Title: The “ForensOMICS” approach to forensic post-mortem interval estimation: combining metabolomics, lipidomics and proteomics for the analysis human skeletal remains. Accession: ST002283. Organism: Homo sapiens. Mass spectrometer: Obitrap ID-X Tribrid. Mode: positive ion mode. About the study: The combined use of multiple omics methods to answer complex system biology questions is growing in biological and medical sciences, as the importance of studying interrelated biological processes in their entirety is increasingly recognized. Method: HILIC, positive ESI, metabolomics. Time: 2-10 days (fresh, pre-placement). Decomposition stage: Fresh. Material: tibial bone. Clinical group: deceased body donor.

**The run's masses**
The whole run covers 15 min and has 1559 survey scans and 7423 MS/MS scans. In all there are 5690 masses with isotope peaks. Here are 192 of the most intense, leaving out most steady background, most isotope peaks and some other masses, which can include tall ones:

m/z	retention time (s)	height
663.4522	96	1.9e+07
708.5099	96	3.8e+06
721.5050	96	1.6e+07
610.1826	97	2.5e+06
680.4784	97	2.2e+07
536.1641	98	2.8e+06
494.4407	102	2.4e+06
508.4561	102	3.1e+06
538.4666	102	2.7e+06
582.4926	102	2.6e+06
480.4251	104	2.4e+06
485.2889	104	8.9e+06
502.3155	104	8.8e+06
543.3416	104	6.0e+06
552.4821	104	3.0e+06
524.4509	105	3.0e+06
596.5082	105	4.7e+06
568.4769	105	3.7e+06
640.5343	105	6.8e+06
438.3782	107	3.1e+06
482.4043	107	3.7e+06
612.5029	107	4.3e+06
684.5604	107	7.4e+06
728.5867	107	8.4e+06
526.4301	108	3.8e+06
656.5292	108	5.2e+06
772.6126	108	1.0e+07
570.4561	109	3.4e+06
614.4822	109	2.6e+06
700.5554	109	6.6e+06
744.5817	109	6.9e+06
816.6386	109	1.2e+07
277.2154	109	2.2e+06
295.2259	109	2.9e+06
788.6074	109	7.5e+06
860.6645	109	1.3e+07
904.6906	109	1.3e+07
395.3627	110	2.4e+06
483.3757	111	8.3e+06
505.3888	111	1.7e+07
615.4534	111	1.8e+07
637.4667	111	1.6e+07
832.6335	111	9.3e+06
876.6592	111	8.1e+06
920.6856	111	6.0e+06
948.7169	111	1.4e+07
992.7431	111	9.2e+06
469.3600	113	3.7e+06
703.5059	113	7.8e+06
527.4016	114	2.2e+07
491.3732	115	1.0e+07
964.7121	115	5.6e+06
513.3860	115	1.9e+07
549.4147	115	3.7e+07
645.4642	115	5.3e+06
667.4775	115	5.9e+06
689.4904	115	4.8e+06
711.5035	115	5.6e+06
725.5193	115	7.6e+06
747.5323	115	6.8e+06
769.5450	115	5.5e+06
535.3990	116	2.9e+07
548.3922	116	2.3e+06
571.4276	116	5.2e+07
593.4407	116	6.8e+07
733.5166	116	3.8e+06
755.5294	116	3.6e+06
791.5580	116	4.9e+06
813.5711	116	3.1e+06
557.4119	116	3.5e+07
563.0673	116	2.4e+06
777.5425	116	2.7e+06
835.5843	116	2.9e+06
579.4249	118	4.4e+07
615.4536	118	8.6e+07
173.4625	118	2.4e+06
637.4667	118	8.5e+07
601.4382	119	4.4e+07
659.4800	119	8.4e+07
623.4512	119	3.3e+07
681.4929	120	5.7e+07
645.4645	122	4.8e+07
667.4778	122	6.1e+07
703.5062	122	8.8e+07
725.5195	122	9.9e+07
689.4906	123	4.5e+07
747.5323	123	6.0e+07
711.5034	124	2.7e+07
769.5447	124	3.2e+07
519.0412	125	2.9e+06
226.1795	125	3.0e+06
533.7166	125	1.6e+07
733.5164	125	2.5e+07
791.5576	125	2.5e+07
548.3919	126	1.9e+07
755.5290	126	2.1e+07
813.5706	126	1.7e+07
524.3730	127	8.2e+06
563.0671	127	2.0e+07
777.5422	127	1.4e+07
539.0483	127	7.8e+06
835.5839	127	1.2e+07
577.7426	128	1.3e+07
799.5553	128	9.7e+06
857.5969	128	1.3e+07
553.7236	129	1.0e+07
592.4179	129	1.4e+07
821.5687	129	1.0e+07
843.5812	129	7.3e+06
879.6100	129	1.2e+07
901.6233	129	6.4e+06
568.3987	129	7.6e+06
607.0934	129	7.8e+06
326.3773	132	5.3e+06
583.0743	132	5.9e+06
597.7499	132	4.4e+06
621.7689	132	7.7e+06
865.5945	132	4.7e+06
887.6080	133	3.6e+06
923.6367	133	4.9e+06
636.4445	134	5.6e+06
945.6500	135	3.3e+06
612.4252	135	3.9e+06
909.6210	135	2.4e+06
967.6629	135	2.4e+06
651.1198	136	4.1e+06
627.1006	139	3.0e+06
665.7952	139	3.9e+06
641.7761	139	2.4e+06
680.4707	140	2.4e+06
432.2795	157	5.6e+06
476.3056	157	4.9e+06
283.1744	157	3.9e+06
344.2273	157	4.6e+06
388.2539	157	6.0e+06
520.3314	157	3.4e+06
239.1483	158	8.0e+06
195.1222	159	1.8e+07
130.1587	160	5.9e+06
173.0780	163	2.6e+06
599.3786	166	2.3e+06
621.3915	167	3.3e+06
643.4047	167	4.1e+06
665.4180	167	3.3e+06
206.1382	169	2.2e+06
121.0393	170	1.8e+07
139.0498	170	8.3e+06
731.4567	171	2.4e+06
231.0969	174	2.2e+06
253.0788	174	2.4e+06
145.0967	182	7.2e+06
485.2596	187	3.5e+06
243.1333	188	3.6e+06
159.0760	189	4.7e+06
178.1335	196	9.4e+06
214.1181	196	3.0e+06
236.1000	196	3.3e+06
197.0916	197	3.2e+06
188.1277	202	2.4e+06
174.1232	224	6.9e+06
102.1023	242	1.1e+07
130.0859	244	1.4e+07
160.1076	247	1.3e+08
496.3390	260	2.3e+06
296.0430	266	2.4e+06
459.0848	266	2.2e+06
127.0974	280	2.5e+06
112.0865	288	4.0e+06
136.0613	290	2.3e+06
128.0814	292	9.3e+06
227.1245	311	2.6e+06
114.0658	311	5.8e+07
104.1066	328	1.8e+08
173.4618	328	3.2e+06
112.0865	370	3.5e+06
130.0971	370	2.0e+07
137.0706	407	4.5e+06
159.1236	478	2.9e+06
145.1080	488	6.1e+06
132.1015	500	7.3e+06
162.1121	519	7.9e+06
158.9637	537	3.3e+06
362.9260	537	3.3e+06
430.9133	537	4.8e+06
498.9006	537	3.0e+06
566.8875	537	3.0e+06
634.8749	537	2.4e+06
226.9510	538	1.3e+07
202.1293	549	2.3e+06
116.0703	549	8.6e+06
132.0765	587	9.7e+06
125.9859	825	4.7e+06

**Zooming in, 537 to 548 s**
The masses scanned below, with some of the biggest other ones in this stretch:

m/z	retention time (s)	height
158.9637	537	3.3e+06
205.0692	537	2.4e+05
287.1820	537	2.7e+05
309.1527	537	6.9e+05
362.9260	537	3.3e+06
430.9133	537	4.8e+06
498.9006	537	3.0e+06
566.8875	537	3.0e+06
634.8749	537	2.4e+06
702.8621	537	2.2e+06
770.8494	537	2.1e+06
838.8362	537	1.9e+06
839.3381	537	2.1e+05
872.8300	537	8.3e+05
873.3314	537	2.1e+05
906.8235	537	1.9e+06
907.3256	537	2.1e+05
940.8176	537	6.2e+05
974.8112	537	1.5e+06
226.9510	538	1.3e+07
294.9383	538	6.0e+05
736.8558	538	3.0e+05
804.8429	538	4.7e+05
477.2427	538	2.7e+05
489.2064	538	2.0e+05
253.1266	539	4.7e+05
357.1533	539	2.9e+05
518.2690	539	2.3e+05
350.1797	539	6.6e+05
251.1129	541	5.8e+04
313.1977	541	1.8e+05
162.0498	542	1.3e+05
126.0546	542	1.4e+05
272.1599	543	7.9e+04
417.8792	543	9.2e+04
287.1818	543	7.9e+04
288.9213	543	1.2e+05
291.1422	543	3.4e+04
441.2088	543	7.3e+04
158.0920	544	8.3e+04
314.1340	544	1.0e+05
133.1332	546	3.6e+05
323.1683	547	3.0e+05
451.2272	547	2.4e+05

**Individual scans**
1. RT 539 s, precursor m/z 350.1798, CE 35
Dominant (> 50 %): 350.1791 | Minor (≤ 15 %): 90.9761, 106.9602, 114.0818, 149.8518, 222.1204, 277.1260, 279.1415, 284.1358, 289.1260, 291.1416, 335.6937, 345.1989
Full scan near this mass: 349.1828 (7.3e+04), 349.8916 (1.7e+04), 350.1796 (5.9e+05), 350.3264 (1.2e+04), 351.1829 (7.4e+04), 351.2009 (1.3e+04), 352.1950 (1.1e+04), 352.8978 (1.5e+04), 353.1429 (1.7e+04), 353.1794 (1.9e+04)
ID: Best ion formula, uncertain: C14H25N5NaO4+. This ion alone may not settle the call.
Peak assignments:
350.1791 C14H25N5NaO4+ precursor
291.1416 C12H20N4NaO3+ (C2H5NO lost)
289.1260 C12H18N4NaO3+ (C2H7NO lost)
279.1415 C11H20N4NaO3+ (C3H5NO lost)
277.1260 C11H18N4NaO3+ (C3H7NO lost)
222.1204 C9H17N3NaO2+ (C5H8N2O2 lost)

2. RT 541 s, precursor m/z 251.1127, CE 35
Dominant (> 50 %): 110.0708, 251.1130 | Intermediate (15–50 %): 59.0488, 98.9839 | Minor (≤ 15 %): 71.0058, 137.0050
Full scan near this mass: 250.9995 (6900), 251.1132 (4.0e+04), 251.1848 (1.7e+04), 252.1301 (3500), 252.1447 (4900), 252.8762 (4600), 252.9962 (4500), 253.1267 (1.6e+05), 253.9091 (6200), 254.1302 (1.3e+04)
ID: Unknown.

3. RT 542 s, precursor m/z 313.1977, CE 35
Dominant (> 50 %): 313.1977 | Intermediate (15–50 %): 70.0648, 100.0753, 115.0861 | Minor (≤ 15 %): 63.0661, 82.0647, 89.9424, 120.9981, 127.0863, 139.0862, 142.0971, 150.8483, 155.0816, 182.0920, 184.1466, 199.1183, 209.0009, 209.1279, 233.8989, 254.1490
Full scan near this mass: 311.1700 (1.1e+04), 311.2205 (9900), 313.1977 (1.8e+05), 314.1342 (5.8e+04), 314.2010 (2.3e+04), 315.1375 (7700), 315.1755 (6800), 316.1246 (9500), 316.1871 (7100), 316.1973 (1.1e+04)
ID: Ion C13H25N6O3+, likely [M+H]+ of C13H24N6O3; structure open. Likely class: Carboxylic acids and derivatives.
Peak assignments:
313.1977 C13H25N6O3+ precursor
254.1490 C12H20N3O3+ (CH5N3 lost)
209.1279 C11H17N2O2+ (C2H8N4O lost)
199.1183 C8H15N4O2+ (C5H10N2O lost)
182.0920 C8H12N3O2+ (C5H13N3O lost)
155.0816 C7H11N2O2+ (C6H14N4O lost)
142.0971 C6H12N3O+ (C7H13N3O2 lost)
139.0862 C7H11N2O+ (C6H14N4O2 lost)
127.0863 C6H11N2O+ (C7H14N4O2 lost)
115.0861 C5H11N2O+ (C8H14N4O2 lost)
100.0753 C5H10NO+
82.0647 C5H8N+
70.0648 C4H8N+
Chance of each structure for C13H24N6O3 [M+H]+:
NC(=O)C1CCCN1C(=O)CNC(=O)CCCCN=C(N)N (in silico) 22%
other 78%

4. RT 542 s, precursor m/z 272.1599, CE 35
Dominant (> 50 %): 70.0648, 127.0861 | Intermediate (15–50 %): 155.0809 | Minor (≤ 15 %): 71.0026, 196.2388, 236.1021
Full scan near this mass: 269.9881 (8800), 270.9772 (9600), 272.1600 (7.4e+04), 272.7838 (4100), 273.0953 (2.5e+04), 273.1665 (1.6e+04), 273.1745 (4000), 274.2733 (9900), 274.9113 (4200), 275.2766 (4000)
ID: [M+H]+ of C12H21N3O4; a weak lead is Gly-Pro-Val, CC(C)C(NC(=O)C1CCCN1C(=O)CN)C(=O)O or something close to it. Likely class: Polypeptides.
Peak assignments:
155.0809 C7H11N2O2+ (C5H11NO2 lost)
127.0861 C6H11N2O+ (C6H11NO3 lost)
70.0648 C4H8N+

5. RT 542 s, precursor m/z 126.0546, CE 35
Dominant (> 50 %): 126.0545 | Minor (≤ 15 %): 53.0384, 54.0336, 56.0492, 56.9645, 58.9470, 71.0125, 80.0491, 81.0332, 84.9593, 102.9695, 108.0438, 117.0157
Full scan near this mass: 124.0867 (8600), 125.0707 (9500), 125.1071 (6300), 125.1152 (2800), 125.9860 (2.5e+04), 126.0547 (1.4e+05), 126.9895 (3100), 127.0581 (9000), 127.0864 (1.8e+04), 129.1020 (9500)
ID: Ion C6H8NO2+, likely [M+H]+ of C6H7NO2; structure open.
Peak assignments:
126.0545 C6H8NO2+ precursor
108.0438 C6H6NO+ (H2O lost)
81.0332 C5H5O+ (CH3NO lost)
80.0491 C5H6N+ (CH2O2 lost)
71.0125 C3H3O2+ (C3H5N lost)
56.0492 C3H6N+ (C3H2O2 lost)
54.0336 C3H4N+ (C3H4O2 lost)
53.0384 C4H5+ (C2H3NO2 lost)
Chance of each structure for C6H7NO2 [M+H]+:
2-methyl-4H-1,4-oxazepin-5-one, CC1=CNC(=O)C=CO1 5%
5-hydroxy-2-methyl-3H-pyridin-4-one, CC1=NC=C(O)C(=O)C1 4%
5-hydroxy-6-methyl-3H-pyridin-4-one, CC1=C(O)C(=O)CC=N1 3%
other 88%

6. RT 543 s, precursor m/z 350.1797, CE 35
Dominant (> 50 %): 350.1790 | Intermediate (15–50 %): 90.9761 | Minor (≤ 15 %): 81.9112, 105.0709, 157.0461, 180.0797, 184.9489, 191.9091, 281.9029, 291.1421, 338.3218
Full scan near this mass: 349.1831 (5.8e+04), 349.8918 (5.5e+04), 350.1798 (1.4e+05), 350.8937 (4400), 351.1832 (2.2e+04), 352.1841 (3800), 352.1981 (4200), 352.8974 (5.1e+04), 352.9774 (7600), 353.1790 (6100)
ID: Best ion formula, uncertain: C14H25N5NaO4+. This ion alone may not settle the call.

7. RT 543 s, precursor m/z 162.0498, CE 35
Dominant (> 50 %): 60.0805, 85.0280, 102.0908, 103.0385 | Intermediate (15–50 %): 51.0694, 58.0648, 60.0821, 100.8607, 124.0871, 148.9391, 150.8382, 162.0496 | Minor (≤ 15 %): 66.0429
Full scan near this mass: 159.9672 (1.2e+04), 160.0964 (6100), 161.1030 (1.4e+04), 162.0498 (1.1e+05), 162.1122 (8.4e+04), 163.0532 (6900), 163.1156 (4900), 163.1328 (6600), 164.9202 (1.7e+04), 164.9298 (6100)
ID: Unknown.

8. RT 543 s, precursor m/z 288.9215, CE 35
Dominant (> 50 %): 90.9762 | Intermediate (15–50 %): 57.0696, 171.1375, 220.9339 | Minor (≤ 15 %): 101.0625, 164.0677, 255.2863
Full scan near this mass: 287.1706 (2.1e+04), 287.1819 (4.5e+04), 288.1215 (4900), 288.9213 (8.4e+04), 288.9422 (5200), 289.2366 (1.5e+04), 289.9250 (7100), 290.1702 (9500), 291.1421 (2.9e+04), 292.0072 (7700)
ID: Unknown.

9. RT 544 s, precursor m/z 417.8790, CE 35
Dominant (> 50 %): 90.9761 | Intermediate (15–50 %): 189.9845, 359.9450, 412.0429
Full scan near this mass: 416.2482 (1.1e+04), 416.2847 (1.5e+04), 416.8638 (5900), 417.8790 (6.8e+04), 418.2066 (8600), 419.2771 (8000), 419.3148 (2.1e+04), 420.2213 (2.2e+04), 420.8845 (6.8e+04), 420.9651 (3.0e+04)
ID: Likely inorganic or metal-containing ion.

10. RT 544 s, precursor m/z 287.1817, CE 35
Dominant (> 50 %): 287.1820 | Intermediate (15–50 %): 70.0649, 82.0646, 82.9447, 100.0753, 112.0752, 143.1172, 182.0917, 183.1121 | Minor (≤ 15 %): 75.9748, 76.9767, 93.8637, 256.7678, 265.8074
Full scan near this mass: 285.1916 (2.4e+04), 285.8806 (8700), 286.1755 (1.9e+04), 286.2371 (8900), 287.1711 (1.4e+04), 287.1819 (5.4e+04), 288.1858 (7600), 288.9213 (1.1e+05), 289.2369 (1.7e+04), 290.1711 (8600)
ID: Best ion formula, uncertain: C11H23N6O3+.
Peak assignments:
287.1820 C11H23N6O3+ precursor
183.1121 C9H15N2O2+ (C2H8N4O lost)
182.0917 C8H12N3O2+ (C3H11N3O lost)
143.1172 C7H15N2O+ (C4H8N4O2 lost)
112.0752 C6H10NO+ (C5H13N5O2 lost)
100.0753 C5H10NO+ (C6H13N5O2 lost)
82.0646 C5H8N+
70.0649 C4H8N+

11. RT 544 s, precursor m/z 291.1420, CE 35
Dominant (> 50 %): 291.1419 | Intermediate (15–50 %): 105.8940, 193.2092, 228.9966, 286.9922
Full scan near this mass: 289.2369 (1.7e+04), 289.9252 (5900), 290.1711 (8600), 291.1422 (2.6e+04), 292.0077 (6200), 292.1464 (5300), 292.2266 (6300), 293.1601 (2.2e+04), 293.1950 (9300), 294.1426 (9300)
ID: Best ion formula, uncertain: C12H20N4NaO3+. This ion alone may not settle the call. Some main peaks are unassigned, so the spectrum may be mixed.

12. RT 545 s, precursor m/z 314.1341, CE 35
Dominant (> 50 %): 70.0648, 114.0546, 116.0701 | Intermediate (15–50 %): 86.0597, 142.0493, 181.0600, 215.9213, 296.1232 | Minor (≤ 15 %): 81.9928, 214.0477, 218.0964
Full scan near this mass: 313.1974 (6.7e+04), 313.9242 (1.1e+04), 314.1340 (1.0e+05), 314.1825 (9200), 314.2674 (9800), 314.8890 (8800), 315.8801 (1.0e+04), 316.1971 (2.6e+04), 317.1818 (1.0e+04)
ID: Ion C13H20N3O6+, likely [M+H]+ of C13H19N3O6; structure open. Likely class: Carboxylic acids and derivatives.
Peak assignments:
296.1232 C13H18N3O5+ (H2O lost)
181.0600 C8H9N2O3+ (C5H11NO3 lost)
142.0493 C6H8NO3+ (C7H12N2O3 lost)
116.0701 C5H10NO2+ (C8H10N2O4 lost)
114.0546 C5H8NO2+
86.0597 C4H8NO+
81.9928 C3NO2+
70.0648 C4H8N+

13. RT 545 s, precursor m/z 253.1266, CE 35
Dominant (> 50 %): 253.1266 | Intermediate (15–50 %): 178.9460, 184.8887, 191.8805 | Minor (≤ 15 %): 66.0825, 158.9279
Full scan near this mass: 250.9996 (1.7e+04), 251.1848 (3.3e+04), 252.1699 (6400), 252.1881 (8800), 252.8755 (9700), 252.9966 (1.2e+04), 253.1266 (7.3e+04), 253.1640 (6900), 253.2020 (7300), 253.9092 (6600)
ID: Ion formula C9H18N4NaO3+; adduct and structure open. This ion alone may not settle the call.

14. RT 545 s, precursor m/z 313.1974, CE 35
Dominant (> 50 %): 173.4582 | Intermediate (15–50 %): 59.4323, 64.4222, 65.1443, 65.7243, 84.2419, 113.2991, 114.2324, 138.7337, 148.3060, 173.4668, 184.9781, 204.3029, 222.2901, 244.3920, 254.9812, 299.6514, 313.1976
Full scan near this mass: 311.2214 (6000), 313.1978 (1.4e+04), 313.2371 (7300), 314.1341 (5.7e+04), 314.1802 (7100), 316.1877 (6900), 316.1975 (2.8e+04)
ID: Ion formula C13H25N6O3+; adduct and structure open. This scan alone may not settle the call. Some main peaks are unassigned, so the spectrum may be mixed.

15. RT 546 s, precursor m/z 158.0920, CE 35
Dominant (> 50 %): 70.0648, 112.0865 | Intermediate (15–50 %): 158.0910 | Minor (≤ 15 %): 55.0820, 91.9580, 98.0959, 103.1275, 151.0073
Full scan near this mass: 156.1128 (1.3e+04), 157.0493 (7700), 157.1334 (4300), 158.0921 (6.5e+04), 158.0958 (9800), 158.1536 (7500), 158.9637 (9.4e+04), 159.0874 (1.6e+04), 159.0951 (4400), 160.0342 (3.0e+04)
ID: Ion formula C6H12N3O2+; adduct and structure open.
Peak assignments:
158.0910 C6H12N3O2+ precursor
112.0865 C5H10N3+ (CH2O2 lost)
70.0648 C4H8N+ (C2H4N2O2 lost)

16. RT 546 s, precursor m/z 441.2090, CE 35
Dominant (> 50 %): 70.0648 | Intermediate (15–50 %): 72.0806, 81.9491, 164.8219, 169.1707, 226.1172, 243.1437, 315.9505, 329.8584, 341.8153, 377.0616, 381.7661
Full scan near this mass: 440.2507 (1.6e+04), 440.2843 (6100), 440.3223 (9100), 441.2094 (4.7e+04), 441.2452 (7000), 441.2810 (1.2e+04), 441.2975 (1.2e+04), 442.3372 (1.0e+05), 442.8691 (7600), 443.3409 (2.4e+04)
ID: No annotation.

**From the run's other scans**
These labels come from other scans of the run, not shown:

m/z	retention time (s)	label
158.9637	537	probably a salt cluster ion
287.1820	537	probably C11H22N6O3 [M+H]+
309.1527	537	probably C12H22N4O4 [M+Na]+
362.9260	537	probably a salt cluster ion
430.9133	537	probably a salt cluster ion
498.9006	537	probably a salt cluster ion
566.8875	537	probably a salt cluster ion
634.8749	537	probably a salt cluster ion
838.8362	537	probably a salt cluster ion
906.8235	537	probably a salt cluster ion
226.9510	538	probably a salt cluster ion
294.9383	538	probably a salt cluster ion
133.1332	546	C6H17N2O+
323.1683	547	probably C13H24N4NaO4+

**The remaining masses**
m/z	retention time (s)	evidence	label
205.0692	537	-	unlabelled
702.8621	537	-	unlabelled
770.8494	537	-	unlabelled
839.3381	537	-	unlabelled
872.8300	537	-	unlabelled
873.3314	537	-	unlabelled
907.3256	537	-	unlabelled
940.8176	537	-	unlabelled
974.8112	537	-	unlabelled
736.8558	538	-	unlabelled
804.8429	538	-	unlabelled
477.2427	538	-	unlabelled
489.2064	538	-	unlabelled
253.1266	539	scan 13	probably C9H18N4NaO3+
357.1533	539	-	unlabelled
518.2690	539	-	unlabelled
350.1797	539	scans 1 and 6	tentatively C14H25N5NaO4+
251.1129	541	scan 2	unlabelled
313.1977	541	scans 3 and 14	probably C13H24N6O3 [M+H]+
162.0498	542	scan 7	unlabelled
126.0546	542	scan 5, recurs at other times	probably C6H7NO2 [M+H]+ (perhaps background, or a peak's tail)
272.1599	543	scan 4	tentatively Gly-Pro-Val or an isomer, C12H21N3O4 [M+H]+
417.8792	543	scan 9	probably an inorganic or metal-containing ion
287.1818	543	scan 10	tentatively C11H23N6O3+
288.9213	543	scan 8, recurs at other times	unlabelled (perhaps background, or a peak's tail)
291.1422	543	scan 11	tentatively C12H20N4NaO3+ (the spectrum may be mixed)
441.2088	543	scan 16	unlabelled
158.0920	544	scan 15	C6H12N3O2+
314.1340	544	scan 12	probably C13H19N3O6 [M+H]+
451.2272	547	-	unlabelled